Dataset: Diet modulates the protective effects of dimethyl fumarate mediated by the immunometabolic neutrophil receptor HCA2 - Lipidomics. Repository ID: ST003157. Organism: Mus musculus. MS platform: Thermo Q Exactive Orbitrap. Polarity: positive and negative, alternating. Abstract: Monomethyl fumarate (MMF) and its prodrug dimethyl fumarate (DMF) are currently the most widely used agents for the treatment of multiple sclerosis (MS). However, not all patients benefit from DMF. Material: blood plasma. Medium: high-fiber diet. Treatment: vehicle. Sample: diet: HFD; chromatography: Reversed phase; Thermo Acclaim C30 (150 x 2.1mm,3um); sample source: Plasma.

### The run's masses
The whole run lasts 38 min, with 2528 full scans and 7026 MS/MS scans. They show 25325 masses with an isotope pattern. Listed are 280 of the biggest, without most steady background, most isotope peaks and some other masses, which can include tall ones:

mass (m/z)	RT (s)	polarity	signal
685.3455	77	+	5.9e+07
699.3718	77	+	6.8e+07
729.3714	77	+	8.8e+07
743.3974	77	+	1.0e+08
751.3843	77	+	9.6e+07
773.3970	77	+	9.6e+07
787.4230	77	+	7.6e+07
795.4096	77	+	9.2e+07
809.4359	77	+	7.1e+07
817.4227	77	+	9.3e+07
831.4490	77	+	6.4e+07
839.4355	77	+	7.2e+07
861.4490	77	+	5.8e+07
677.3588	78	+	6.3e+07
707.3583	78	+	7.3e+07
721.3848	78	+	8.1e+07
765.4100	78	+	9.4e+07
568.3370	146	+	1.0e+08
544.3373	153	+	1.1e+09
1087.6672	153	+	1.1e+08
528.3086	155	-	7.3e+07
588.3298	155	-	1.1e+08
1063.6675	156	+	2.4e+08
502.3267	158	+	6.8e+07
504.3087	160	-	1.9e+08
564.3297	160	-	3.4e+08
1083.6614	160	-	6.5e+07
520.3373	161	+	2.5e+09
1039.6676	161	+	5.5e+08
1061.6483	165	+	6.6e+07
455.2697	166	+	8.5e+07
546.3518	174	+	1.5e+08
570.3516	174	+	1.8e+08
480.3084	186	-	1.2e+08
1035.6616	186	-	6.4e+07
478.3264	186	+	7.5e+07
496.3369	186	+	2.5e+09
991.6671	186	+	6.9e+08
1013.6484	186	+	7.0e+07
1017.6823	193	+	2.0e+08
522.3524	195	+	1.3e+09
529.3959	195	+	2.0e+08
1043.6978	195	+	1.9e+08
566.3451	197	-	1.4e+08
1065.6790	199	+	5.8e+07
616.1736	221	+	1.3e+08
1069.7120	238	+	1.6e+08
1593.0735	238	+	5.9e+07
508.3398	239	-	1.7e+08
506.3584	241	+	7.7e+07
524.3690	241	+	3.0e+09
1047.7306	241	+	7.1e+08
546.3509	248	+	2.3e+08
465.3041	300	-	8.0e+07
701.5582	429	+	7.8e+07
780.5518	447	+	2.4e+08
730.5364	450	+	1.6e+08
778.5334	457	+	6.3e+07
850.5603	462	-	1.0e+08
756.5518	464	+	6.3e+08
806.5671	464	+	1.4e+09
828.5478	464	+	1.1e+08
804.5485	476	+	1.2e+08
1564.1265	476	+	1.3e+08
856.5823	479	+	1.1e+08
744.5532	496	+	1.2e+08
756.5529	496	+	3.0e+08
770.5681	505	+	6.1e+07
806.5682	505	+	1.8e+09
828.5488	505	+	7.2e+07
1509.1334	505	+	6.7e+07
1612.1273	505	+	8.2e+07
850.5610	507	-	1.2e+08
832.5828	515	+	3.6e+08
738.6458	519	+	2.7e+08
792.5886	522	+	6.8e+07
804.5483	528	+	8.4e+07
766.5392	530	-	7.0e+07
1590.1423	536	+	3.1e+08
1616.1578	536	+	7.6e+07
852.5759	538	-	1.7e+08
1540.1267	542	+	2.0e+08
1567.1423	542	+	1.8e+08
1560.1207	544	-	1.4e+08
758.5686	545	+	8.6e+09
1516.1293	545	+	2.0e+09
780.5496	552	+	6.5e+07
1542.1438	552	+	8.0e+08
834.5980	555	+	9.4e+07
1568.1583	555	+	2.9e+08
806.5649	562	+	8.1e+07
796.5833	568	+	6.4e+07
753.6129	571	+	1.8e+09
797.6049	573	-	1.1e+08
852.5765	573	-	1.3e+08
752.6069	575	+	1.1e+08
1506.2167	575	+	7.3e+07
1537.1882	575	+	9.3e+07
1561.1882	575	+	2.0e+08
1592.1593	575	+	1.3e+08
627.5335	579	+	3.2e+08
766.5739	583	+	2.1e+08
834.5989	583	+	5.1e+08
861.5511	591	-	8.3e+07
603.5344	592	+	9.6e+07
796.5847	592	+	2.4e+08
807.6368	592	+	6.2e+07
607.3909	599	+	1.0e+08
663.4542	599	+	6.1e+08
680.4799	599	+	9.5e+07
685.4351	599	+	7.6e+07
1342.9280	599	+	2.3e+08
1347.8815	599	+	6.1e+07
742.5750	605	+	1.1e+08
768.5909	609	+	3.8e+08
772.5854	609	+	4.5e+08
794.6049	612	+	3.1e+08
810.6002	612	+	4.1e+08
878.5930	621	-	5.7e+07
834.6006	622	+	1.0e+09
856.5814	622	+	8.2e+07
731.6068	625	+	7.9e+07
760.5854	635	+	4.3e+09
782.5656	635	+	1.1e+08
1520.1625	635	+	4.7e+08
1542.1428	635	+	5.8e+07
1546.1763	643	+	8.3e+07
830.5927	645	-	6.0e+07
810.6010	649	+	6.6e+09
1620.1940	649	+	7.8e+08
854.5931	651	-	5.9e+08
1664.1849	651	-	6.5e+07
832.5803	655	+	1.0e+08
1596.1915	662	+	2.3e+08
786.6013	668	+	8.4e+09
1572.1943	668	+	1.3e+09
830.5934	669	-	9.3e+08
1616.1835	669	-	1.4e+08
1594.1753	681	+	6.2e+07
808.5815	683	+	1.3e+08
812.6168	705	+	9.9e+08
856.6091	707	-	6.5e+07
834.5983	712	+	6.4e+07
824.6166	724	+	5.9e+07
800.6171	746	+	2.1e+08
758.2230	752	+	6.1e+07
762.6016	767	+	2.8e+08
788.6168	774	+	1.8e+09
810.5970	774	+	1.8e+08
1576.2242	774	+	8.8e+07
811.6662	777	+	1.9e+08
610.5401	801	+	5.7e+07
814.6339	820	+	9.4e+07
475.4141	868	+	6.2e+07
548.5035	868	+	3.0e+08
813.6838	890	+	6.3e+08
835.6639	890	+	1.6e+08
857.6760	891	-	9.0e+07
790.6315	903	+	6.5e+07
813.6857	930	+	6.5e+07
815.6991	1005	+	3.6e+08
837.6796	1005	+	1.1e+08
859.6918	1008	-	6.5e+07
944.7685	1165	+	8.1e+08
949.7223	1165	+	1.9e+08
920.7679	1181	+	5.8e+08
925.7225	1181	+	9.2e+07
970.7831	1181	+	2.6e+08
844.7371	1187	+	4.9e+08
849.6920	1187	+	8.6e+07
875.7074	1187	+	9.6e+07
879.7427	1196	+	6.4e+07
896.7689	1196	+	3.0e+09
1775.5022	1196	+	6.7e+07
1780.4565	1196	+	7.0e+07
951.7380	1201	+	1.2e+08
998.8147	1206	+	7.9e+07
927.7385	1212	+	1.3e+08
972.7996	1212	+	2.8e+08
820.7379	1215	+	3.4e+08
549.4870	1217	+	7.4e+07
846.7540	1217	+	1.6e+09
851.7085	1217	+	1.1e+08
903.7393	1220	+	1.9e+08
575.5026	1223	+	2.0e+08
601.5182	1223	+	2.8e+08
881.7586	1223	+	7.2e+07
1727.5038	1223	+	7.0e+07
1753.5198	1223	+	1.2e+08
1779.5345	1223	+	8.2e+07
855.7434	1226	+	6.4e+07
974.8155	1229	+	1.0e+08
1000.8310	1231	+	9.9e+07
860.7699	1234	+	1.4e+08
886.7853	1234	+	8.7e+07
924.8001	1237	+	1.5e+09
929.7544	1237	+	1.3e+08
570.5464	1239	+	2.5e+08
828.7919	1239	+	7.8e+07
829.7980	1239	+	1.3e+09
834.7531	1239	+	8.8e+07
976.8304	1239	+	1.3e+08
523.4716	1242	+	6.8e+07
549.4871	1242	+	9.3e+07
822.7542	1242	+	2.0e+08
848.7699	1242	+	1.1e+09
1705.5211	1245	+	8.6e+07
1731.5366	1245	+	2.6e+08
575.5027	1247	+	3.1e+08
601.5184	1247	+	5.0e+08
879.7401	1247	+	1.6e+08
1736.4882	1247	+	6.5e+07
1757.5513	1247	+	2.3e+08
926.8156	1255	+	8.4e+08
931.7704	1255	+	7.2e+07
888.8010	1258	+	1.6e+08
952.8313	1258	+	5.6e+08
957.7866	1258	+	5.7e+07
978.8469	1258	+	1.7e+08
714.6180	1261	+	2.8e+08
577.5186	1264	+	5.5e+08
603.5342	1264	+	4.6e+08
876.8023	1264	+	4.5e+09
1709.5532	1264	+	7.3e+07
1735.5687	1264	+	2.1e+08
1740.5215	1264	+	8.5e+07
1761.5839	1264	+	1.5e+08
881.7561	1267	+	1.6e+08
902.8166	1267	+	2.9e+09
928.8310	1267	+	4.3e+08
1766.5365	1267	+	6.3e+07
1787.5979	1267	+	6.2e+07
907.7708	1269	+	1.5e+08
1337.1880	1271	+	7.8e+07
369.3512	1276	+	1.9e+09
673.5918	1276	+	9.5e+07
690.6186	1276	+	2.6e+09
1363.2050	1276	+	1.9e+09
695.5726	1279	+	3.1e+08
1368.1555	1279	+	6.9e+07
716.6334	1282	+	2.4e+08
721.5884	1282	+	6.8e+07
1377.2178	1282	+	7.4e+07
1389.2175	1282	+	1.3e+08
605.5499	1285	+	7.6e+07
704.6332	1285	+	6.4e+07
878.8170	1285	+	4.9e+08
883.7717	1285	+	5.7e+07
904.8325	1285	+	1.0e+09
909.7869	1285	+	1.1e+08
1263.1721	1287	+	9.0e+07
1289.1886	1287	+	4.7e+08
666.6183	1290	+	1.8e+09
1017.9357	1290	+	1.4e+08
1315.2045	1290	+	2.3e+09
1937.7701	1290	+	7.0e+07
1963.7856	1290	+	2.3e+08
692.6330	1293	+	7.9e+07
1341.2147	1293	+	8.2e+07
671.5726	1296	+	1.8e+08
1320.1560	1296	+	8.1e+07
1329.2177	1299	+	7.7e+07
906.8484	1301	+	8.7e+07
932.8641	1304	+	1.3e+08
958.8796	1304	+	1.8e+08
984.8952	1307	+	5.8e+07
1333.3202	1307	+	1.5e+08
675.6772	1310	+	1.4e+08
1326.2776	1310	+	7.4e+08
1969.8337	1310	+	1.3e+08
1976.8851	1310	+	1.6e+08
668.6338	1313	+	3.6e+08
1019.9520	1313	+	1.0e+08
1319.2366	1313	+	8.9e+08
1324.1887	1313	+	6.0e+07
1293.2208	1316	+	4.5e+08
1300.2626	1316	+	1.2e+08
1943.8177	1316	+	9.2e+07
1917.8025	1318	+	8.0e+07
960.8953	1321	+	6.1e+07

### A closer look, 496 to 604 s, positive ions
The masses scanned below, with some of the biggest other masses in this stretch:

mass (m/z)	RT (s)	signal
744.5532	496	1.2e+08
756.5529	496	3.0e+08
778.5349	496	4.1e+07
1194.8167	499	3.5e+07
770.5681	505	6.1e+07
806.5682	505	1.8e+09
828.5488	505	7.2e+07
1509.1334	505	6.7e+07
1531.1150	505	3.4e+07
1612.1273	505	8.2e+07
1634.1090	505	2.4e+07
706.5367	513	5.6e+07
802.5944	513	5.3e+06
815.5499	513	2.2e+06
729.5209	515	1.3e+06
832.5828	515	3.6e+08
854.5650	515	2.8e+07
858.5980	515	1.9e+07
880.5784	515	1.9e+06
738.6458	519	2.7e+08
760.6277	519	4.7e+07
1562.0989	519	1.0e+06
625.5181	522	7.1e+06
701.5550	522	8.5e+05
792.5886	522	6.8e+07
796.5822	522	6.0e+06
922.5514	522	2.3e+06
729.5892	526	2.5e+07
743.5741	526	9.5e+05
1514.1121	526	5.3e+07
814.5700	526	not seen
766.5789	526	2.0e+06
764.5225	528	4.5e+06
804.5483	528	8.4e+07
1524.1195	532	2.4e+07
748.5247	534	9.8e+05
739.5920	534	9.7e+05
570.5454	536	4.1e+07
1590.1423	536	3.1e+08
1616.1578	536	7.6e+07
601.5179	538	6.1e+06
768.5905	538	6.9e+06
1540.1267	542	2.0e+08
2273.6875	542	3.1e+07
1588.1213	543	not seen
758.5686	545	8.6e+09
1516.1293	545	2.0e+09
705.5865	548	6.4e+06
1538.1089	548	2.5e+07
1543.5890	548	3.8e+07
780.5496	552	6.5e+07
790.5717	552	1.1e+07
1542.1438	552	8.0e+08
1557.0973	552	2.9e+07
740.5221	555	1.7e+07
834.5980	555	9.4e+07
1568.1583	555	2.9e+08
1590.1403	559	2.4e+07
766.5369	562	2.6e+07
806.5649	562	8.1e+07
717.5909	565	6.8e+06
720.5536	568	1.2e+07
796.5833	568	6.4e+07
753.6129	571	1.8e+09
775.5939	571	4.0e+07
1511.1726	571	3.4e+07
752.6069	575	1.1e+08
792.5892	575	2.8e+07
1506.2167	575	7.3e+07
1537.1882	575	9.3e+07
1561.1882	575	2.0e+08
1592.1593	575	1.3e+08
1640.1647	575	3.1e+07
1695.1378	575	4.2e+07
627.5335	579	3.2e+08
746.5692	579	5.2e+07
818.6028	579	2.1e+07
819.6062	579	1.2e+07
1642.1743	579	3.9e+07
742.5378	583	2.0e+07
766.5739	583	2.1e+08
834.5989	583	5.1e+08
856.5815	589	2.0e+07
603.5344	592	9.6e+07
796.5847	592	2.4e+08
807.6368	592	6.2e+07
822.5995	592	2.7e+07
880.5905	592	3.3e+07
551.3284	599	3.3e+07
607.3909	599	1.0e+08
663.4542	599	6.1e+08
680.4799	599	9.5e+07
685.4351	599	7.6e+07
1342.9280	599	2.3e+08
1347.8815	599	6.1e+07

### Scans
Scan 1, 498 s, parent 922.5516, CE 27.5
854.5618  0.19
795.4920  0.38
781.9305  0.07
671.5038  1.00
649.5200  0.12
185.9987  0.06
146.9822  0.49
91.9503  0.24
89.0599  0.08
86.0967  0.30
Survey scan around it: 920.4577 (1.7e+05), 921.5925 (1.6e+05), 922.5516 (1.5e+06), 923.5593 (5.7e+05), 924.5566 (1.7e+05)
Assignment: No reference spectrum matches. No formula scored well. Small ions: 89.0599 C4H9O2+, 86.0967 C5H12N+.

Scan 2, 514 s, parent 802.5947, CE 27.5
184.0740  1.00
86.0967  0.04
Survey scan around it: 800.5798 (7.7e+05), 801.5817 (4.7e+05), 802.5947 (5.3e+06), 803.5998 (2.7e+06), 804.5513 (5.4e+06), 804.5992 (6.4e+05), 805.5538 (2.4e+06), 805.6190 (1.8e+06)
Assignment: Likely the lipid PC 36:2;O (C44H84NO9P, [M+H]+). This scan alone may not settle the call. (p = 0.86).
Peaks:
m/z 184.0740 C5H15NO4P+

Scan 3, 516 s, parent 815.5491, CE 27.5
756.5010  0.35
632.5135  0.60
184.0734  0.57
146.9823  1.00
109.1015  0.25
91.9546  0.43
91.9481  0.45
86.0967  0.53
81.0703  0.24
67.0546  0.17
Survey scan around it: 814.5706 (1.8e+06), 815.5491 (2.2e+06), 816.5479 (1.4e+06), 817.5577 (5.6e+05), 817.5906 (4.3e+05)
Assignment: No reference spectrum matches. No formula scored well. Small ions: 109.1015 C8H13+, 86.0967 C5H12N+, 81.0703 C6H9+, 67.0546 C5H7+.

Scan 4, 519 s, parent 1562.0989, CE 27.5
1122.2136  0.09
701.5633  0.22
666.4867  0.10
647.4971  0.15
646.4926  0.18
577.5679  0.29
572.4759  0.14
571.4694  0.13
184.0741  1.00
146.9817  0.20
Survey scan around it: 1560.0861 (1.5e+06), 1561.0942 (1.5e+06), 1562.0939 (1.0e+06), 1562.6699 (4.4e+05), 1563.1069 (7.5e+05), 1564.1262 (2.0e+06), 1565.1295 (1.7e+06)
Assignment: Ion formula probably C86H160N2NaO16P2+.

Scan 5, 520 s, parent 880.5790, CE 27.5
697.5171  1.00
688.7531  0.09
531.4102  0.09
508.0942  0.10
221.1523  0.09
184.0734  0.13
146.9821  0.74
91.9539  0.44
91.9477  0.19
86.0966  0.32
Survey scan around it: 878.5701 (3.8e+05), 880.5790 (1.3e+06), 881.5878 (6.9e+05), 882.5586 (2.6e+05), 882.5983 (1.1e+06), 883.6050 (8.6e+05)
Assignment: Likely the lipid PC 42:8 (C50H84NO8P, [M+Na]+). This ion alone may not settle the call. (p = 0.82).
Peaks:
m/z 86.0966 C5H12N+
m/z 146.9821 C2H5NaO4P+
m/z 221.1523 C12H22NaO2+

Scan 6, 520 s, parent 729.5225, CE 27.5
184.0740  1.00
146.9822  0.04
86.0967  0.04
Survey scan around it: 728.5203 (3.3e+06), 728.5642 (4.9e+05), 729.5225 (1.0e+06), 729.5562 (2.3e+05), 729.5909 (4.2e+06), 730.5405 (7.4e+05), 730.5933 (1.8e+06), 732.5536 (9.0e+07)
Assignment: Ion formula probably C38H76NNaO8P+. (p = 0.82) Class: Glycerophospholipids. The selected precursor is its M+1 isotope peak. The spectrum may be mixed.

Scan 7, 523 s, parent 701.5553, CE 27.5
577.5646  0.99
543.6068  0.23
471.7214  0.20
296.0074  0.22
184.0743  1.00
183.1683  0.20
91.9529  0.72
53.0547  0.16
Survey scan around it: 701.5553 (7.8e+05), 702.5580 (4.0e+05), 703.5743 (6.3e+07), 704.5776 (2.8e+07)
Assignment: sphingomyelin; SM 34:2;O2; C39H77N2O6P; [M+H]+. Only the total of carbons and double bonds is known.
Peaks:
m/z 184.0743 C5H15NO4P+

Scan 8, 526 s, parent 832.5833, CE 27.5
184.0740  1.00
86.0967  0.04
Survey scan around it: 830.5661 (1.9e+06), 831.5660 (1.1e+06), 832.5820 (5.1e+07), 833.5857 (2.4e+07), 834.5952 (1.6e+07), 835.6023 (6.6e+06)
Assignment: Likely formula C48H82NO8P ([M+H]+, ion C48H83NO8P+). (p = 1.00). Class: Glycerophospholipids.
Peaks:
m/z 86.0967 C5H12N+
m/z 184.0740 C5H15NO4P+

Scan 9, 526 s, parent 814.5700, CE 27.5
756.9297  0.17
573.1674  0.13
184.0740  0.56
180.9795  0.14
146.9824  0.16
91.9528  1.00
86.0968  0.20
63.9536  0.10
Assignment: Ion formula probably C46H82NNaO7P+. This ion alone may not settle the call. Much of the strong signal is not assigned to this ion.

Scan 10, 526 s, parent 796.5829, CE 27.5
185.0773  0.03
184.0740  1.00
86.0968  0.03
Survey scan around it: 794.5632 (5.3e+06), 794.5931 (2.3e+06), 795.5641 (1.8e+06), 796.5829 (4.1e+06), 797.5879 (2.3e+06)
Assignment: Ion formula C45H83NO8P+; adduct and structure open. (p = 1.00).
Peaks:
m/z 184.0740 C5H15NO4P+

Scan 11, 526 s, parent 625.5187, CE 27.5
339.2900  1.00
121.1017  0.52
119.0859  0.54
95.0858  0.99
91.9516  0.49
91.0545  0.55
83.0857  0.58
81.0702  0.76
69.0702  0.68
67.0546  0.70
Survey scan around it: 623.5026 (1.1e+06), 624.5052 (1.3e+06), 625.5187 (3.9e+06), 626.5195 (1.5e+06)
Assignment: Likely formula C41H70O5 ([M+H-H2O]+, ion C41H69O4+). (p = 0.91). Class: Glycerolipids.
Peaks:
m/z 67.0546 C5H7+
m/z 69.0702 C5H9+
m/z 81.0702 C6H9+
m/z 83.0857 C6H11+
m/z 91.0545 C7H7+
m/z 95.0858 C7H11+
m/z 119.0859 C9H11+
m/z 121.1017 C9H13+
m/z 339.2900 C21H39O3+

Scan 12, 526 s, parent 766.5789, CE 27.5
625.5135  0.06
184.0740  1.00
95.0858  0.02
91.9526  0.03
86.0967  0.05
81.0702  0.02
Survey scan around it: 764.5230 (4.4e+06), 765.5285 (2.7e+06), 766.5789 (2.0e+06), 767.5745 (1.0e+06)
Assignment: Ion formula C44H81NO7P+; adduct and structure open. (p = 1.00). Class: Glycerophospholipids.
Peaks:
m/z 86.0967 C5H12N+
m/z 184.0740 C5H15NO4P+

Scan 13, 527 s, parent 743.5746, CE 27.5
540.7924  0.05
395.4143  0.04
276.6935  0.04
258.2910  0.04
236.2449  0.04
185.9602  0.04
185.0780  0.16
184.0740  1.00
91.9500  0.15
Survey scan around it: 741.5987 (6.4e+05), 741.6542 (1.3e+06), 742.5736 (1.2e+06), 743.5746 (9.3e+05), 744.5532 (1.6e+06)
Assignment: Likely the lipid PC O-34:3 (C42H80NO7P, [M+H]+). The selected precursor is its M+1 isotope peak. (p = 0.75)

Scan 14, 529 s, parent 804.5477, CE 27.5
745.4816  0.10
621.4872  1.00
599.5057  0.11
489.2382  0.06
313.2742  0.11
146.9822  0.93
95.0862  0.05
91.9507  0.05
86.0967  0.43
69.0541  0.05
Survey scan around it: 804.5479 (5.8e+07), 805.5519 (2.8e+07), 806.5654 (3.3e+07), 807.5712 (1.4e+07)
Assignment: Likely formula C44H80NO8P ([M+Na]+, ion C44H80NNaO8P+). (p = 0.92). Class: Glycerophospholipids.
Peaks:
m/z 86.0967 C5H12N+
m/z 95.0862 C7H11+
m/z 146.9822 C2H5NaO4P+
m/z 313.2742 C19H37O3+
m/z 489.2382 C25H39NaO6P+
m/z 745.4816 C41H71NaO8P+ (loss of C3H9N)

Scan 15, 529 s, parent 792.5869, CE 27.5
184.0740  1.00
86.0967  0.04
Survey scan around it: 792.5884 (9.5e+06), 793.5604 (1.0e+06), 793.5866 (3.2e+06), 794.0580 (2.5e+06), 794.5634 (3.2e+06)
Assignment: ether phosphatidylcholine; PC O-38:6; C46H82NO7P; [M+H]+. Sum composition; the individual chains are not resolved.
Peaks:
m/z 86.0967 C5H12N+
m/z 184.0740 C5H15NO4P+

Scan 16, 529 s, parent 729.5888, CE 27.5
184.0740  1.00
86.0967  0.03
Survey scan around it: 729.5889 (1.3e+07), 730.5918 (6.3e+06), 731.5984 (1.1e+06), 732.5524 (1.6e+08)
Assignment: Lipid SM 36:2;O2 (C41H81N2O6P, [M+H]+); chains and positions are not fixed. (p = 1.00).
Peaks:
m/z 184.0740 C5H15NO4P+

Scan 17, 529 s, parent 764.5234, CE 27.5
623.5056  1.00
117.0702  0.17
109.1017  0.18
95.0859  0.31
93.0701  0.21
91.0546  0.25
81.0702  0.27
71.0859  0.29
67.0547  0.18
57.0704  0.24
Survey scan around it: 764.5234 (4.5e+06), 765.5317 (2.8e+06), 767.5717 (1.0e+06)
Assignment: Ion formula C43H75NO8P+; adduct and structure open. (p = 1.00). Class: Glycerophospholipids.
Peaks:
m/z 57.0704 C4H9+
m/z 67.0547 C5H7+
m/z 71.0859 C5H11+
m/z 81.0702 C6H9+
m/z 91.0546 C7H7+
m/z 93.0701 C7H9+
m/z 95.0859 C7H11+
m/z 109.1017 C8H13+
m/z 117.0702 C9H9+
m/z 623.5056 C41H67O4+

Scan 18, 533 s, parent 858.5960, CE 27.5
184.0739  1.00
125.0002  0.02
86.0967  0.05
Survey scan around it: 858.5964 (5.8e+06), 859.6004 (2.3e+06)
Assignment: This mass peaks at the same time as that of scan 5, and together they fit one molecule, C50H84NO8P, as [M+Na]+ there and [M+H]+ here. That would make the ion C50H85NO8P+.
Peaks:
m/z 86.0967 C5H12N+
m/z 184.0739 C5H15NO4P+

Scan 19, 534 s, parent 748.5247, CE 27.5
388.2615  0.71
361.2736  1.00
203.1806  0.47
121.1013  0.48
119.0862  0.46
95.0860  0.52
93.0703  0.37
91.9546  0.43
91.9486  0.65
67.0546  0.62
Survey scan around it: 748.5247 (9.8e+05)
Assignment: Ion formula C43H75NO7P+; adduct and structure open. (p = 1.00). Class: Glycerophospholipids.
Peaks:
m/z 67.0546 C5H7+
m/z 93.0703 C7H9+
m/z 95.0860 C7H11+
m/z 119.0862 C9H11+
m/z 121.1013 C9H13+
m/z 203.1806 C15H23+
m/z 361.2736 C23H37O3+

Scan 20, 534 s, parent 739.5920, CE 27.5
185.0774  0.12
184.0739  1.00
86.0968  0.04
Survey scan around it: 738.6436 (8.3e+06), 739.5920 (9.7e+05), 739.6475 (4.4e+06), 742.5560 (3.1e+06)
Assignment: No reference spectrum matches. Ranked ion formulas (unconfirmed): C39H84N2O8P+, score 0.13. The spectrum may be mixed.

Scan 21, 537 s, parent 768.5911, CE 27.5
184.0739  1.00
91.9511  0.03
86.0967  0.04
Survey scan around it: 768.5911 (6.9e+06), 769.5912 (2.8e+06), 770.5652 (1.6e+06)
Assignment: Lipid: PC O-36:4 (C44H82NO7P, [M+H]+). Sum composition; the individual chains are not resolved.
Peaks:
m/z 184.0739 C5H15NO4P+

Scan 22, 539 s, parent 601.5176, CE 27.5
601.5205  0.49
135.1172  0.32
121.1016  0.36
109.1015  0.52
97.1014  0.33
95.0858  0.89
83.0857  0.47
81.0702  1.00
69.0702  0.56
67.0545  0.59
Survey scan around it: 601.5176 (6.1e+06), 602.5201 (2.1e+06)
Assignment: Likely formula C39H70O5 ([M+H-H2O]+, ion C39H69O4+). (p = 0.89).
Peaks:
m/z 67.0545 C5H7+
m/z 69.0702 C5H9+
m/z 81.0702 C6H9+
m/z 83.0857 C6H11+
m/z 95.0858 C7H11+
m/z 97.1014 C7H13+
m/z 109.1015 C8H13+
m/z 121.1016 C9H13+
m/z 135.1172 C10H15+
m/z 601.5205 precursor

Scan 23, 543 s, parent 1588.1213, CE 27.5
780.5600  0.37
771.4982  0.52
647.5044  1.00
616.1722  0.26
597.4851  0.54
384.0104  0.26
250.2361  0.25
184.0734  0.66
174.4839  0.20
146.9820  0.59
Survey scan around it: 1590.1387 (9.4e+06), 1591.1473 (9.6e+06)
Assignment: Ion formula C90H161N2O16P2+; adduct and structure open. This ion alone may not settle the call. Much of the strong signal is not assigned to this ion.

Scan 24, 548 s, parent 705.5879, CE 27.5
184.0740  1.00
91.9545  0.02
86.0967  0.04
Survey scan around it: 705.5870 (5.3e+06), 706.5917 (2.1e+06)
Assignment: Lipid: SM 34:0;O2 (C39H81N2O6P, [M+H]+). Sum composition; the individual chains are not resolved.
Peaks:
m/z 184.0740 C5H15NO4P+

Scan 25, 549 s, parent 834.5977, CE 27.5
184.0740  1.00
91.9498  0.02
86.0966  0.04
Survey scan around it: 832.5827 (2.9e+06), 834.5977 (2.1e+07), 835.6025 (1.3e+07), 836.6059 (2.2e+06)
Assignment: Likely formula C48H84NO8P ([M+H]+, ion C48H85NO8P+). (p = 1.00). Class: Glycerophospholipids.
Peaks:
m/z 184.0740 C5H15NO4P+

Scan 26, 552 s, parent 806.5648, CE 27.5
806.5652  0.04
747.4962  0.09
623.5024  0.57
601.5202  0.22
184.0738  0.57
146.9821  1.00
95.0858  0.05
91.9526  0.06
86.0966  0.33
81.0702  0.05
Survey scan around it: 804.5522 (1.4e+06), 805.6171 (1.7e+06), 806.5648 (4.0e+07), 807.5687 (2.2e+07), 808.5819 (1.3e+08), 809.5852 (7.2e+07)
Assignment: Lipid PC 36:3 (C44H82NO8P, [M+Na]+); chains and positions are not fixed. This ion alone may not settle the call. (p = 0.93).
Peaks:
m/z 81.0702 C6H9+
m/z 86.0966 C5H12N+
m/z 95.0858 C7H11+
m/z 146.9821 C2H5NaO4P+
m/z 747.4962 C41H73NaO8P+ (loss of C3H9N)
m/z 806.5652 precursor

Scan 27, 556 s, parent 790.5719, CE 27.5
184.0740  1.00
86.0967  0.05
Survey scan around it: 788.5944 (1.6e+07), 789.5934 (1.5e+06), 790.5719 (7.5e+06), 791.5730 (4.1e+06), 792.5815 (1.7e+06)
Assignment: Lipid PC O-38:7 (C46H80NO7P, [M+H]+); chains and positions are not fixed. (p = 0.91).
Peaks:
m/z 86.0967 C5H12N+
m/z 184.0740 C5H15NO4P+

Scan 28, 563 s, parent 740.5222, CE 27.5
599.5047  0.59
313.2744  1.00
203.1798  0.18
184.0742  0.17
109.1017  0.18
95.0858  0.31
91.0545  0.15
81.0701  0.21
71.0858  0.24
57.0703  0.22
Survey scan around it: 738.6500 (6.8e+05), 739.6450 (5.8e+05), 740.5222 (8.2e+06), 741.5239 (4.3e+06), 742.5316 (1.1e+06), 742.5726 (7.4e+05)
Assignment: Ion formula C41H75NO8P+; adduct and structure open. (p = 1.00). Class: Glycerophospholipids.
Peaks:
m/z 57.0703 C4H9+
m/z 71.0858 C5H11+
m/z 81.0701 C6H9+
m/z 91.0545 C7H7+
m/z 95.0858 C7H11+
m/z 109.1017 C8H13+
m/z 184.0742 C5H15NO4P+
m/z 203.1798 C15H23+
m/z 313.2744 C19H37O3+
m/z 599.5047 C39H67O4+

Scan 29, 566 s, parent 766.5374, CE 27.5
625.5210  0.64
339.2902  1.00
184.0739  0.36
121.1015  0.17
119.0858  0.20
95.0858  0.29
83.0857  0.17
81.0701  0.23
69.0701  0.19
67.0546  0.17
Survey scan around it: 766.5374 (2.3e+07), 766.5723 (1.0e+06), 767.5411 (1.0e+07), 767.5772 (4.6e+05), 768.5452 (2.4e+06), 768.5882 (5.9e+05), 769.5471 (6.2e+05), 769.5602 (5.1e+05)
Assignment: Ion formula C43H77NO8P+; adduct and structure open. (p = 1.00).
Peaks:
m/z 67.0546 C5H7+
m/z 69.0701 C5H9+
m/z 81.0701 C6H9+
m/z 83.0857 C6H11+
m/z 95.0858 C7H11+
m/z 119.0858 C9H11+
m/z 121.1015 C9H13+
m/z 184.0739 C5H15NO4P+
m/z 339.2902 C21H39O3+
m/z 625.5210 C41H69O4+

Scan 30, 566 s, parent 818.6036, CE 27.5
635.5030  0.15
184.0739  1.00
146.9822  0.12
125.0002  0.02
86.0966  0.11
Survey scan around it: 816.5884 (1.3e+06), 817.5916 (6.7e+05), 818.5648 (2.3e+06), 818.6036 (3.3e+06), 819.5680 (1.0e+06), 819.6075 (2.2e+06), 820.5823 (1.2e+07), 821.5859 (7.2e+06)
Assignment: Likely formula C48H84NO7P ([M+H]+, ion C48H85NO7P+). (p = 0.87). Class: Glycerophospholipids.
Peaks:
m/z 86.0966 C5H12N+
m/z 184.0739 C5H15NO4P+

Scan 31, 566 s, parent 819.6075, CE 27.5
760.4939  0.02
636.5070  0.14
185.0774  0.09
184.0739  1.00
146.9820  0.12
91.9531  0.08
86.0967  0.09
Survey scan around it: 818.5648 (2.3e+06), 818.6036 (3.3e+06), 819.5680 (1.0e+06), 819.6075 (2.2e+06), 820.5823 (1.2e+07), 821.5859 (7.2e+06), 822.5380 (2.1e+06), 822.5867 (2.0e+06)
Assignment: Likely the lipid PC O-40:7 (C48H84NO7P, [M+H]+). The selected precursor is its M+1 isotope peak. (p = 0.76)

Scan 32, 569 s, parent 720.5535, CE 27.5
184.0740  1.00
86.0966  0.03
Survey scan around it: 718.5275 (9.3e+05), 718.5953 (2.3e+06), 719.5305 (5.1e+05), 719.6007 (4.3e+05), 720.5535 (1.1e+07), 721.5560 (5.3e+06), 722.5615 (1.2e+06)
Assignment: Ion formula C39H79NO8P+; adduct and structure open. (p = 1.00). Class: Glycerophospholipids.
Peaks:
m/z 184.0740 C5H15NO4P+

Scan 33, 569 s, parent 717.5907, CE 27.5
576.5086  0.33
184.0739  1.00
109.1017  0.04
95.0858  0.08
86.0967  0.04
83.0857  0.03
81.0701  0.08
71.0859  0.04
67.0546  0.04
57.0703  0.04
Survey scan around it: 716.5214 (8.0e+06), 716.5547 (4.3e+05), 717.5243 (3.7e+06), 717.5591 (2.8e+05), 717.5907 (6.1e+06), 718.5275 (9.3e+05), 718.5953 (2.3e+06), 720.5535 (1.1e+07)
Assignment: Lipid: SM 35:1;O2 (C40H81N2O6P, [M+H]+). Only the total of carbons and double bonds is known.
Peaks:
m/z 57.0703 C4H9+
m/z 81.0701 C6H9+
m/z 95.0858 C7H11+
m/z 184.0739 C5H15NO4P+

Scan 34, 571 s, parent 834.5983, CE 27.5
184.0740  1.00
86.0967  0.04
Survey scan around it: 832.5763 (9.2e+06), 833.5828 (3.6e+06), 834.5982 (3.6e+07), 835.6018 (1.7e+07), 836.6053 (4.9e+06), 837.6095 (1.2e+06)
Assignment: Likely formula C48H84NO8P ([M+H]+, ion C48H85NO8P+). (p = 1.00). Class: Glycerophospholipids.
Peaks:
m/z 86.0967 C5H12N+
m/z 184.0740 C5H15NO4P+

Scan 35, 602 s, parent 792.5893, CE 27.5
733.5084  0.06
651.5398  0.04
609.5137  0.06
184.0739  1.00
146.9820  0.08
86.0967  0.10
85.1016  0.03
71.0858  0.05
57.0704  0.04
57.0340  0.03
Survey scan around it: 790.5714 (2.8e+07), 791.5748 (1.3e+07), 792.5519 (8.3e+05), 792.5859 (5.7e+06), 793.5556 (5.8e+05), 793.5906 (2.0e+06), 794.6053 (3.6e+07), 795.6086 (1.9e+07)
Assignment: Likely the lipid PC O-38:6 (C46H82NO7P, [M+H]+). (p = 0.90).
Peaks:
m/z 57.0704 C4H9+
m/z 71.0858 C5H11+
m/z 86.0967 C5H12N+
m/z 184.0739 C5H15NO4P+

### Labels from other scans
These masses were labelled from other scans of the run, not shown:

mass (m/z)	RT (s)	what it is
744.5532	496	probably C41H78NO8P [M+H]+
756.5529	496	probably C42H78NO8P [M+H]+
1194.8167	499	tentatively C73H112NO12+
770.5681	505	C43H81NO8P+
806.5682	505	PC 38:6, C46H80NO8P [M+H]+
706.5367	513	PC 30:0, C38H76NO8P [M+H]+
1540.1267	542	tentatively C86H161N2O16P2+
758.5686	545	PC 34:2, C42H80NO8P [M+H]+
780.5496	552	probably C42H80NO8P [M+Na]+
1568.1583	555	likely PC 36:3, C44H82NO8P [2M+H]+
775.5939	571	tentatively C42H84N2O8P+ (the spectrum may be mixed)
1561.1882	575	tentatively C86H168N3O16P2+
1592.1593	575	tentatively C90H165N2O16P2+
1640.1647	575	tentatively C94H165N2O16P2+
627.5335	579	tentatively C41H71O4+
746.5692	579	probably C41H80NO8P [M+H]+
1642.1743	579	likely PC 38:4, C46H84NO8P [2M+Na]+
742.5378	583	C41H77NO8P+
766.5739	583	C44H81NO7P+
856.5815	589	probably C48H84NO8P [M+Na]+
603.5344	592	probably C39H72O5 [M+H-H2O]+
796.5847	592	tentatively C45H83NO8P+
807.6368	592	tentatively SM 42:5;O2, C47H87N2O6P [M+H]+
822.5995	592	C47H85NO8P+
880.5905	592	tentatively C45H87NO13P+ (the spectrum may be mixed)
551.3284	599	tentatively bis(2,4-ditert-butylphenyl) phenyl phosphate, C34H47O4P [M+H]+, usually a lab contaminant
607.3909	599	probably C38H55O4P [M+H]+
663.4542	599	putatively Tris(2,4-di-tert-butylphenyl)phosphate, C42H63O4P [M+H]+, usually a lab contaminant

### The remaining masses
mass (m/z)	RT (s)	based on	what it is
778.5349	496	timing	probably [M+Na]+ of the molecule that gives 756.5529 (C42H78NO8P)
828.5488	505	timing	probably [M+Na]+ of the molecule that gives 806.5682 (PC 38:6)
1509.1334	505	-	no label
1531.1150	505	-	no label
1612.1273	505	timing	probably [2M+H]+ of the molecule that gives 806.5682 (PC 38:6)
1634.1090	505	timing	probably [2M+Na]+ of the molecule that gives 806.5682 (PC 38:6)
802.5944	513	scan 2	likely PC 36:2;O, C44H84NO9P [M+H]+
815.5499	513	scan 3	no label
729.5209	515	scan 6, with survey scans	probably an isotope peak of 728.5189
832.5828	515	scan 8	probably C48H82NO8P [M+H]+
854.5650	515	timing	probably [M+Na]+ of the molecule that gives 832.5828 (C48H82NO8P)
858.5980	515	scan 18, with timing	probably [M+H]+ of the molecule that gives 880.5784 (likely PC 42:8)
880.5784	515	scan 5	likely PC 42:8, C50H84NO8P [M+Na]+
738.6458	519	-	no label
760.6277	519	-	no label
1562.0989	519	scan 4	tentatively C86H160N2NaO16P2+
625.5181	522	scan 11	probably C41H70O5 [M+H-H2O]+
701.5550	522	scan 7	SM 34:2;O2, C39H77N2O6P [M+H]+
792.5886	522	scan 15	PC O-38:6, C46H82NO7P [M+H]+
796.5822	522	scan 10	C45H83NO8P+
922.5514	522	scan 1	no label
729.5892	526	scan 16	SM 36:2;O2, C41H81N2O6P [M+H]+
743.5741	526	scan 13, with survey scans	probably an isotope peak of 742.5714
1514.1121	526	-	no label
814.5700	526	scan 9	tentatively C46H82NNaO7P+ (the spectrum may be mixed) (not in the survey scan, so doubtful)
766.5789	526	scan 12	C44H81NO7P+
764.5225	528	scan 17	C43H75NO8P+
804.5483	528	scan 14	probably C44H80NO8P [M+Na]+
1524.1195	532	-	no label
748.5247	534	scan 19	C43H75NO7P+
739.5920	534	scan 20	no label
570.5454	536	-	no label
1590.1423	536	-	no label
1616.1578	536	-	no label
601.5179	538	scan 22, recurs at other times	probably C39H70O5 [M+H-H2O]+ (perhaps background, or a peak's tail)
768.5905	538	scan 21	PC O-36:4, C44H82NO7P [M+H]+
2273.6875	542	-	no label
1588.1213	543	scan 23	probably C90H161N2O16P2+ (the spectrum may be mixed) (not in the survey scan, so doubtful)
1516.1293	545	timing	probably [2M+H]+ of the molecule that gives 758.5686 (PC 34:2)
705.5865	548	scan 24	SM 34:0;O2, C39H81N2O6P [M+H]+
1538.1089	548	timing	probably [2M+Na]+ of the molecule that gives 758.5686 (PC 34:2)
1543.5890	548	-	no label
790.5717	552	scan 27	PC O-38:7, C46H80NO7P [M+H]+
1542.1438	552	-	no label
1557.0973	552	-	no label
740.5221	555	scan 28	C41H75NO8P+
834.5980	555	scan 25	probably C48H84NO8P [M+H]+
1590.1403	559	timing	probably [2M+Na]+ of the molecule that gives 806.5649 (likely PC 36:3)
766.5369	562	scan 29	C43H77NO8P+
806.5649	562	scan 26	likely PC 36:3, C44H82NO8P [M+Na]+
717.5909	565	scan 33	SM 35:1;O2, C40H81N2O6P [M+H]+
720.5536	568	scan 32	C39H79NO8P+
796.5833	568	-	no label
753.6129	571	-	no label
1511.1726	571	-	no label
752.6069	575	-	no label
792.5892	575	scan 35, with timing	likely PC O-38:6, C46H82NO7P [M+H]+, though it may just be [M+H-H2O]+ of the molecule that gives 1642.1743 (likely PC 38:4)
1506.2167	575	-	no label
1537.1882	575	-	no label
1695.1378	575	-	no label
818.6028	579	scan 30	probably C48H84NO7P [M+H]+
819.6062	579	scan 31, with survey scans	probably an isotope peak of 818.6028
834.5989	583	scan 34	probably C48H84NO8P [M+H]+
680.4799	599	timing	probably [M+NH4]+ of the molecule that gives 663.4542 (putatively Tris(2,4-di-tert-butylphenyl)phosphate), usually a lab contaminant
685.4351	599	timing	probably [M+Na]+ of the molecule that gives 663.4542 (putatively Tris(2,4-di-tert-butylphenyl)phosphate), usually a lab contaminant
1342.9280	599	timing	probably [2M+NH4]+ of the molecule that gives 663.4542 (putatively Tris(2,4-di-tert-butylphenyl)phosphate), usually a lab contaminant
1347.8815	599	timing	probably [2M+Na]+ of the molecule that gives 663.4542 (putatively Tris(2,4-di-tert-butylphenyl)phosphate), usually a lab contaminant

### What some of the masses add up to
- At 496 s, 2 masses probably come from one molecule, C42H78NO8P: 756.5529 [M+H]+ and 778.5349 [M+Na]+.
- At 505 s, 4 masses probably come from one molecule, PC 38:6 (C46H80NO8P): 806.5682 [M+H]+, 828.5488 [M+Na]+, 1612.1273 [2M+H]+ and 1634.1090 [2M+Na]+.
- At 515 s, 2 masses probably come from one molecule, likely PC 42:8 (C50H84NO8P): 880.5784 [M+Na]+ and 858.5980 [M+H]+.
- At 515 s, 2 masses probably come from one molecule, C48H82NO8P: 832.5828 [M+H]+ and 854.5650 [M+Na]+.
- At 545 s, 3 masses probably come from one molecule, PC 34:2 (C42H80NO8P): 758.5686 [M+H]+, 1516.1293 [2M+H]+ and 1538.1089 [2M+Na]+.
- At 562 s, 2 masses probably come from one molecule, likely PC 36:3 (C44H82NO8P): 806.5649 [M+Na]+ and 1590.1403 [2M+Na]+.
- At 599 s, 5 masses probably come from one molecule, putatively Tris(2,4-di-tert-butylphenyl)phosphate (C42H63O4P), usually a lab contaminant: 663.4542 [M+H]+, 685.4351 [M+Na]+, 680.4799 [M+NH4]+, 1347.8815 [2M+Na]+ and 1342.9280 [2M+NH4]+.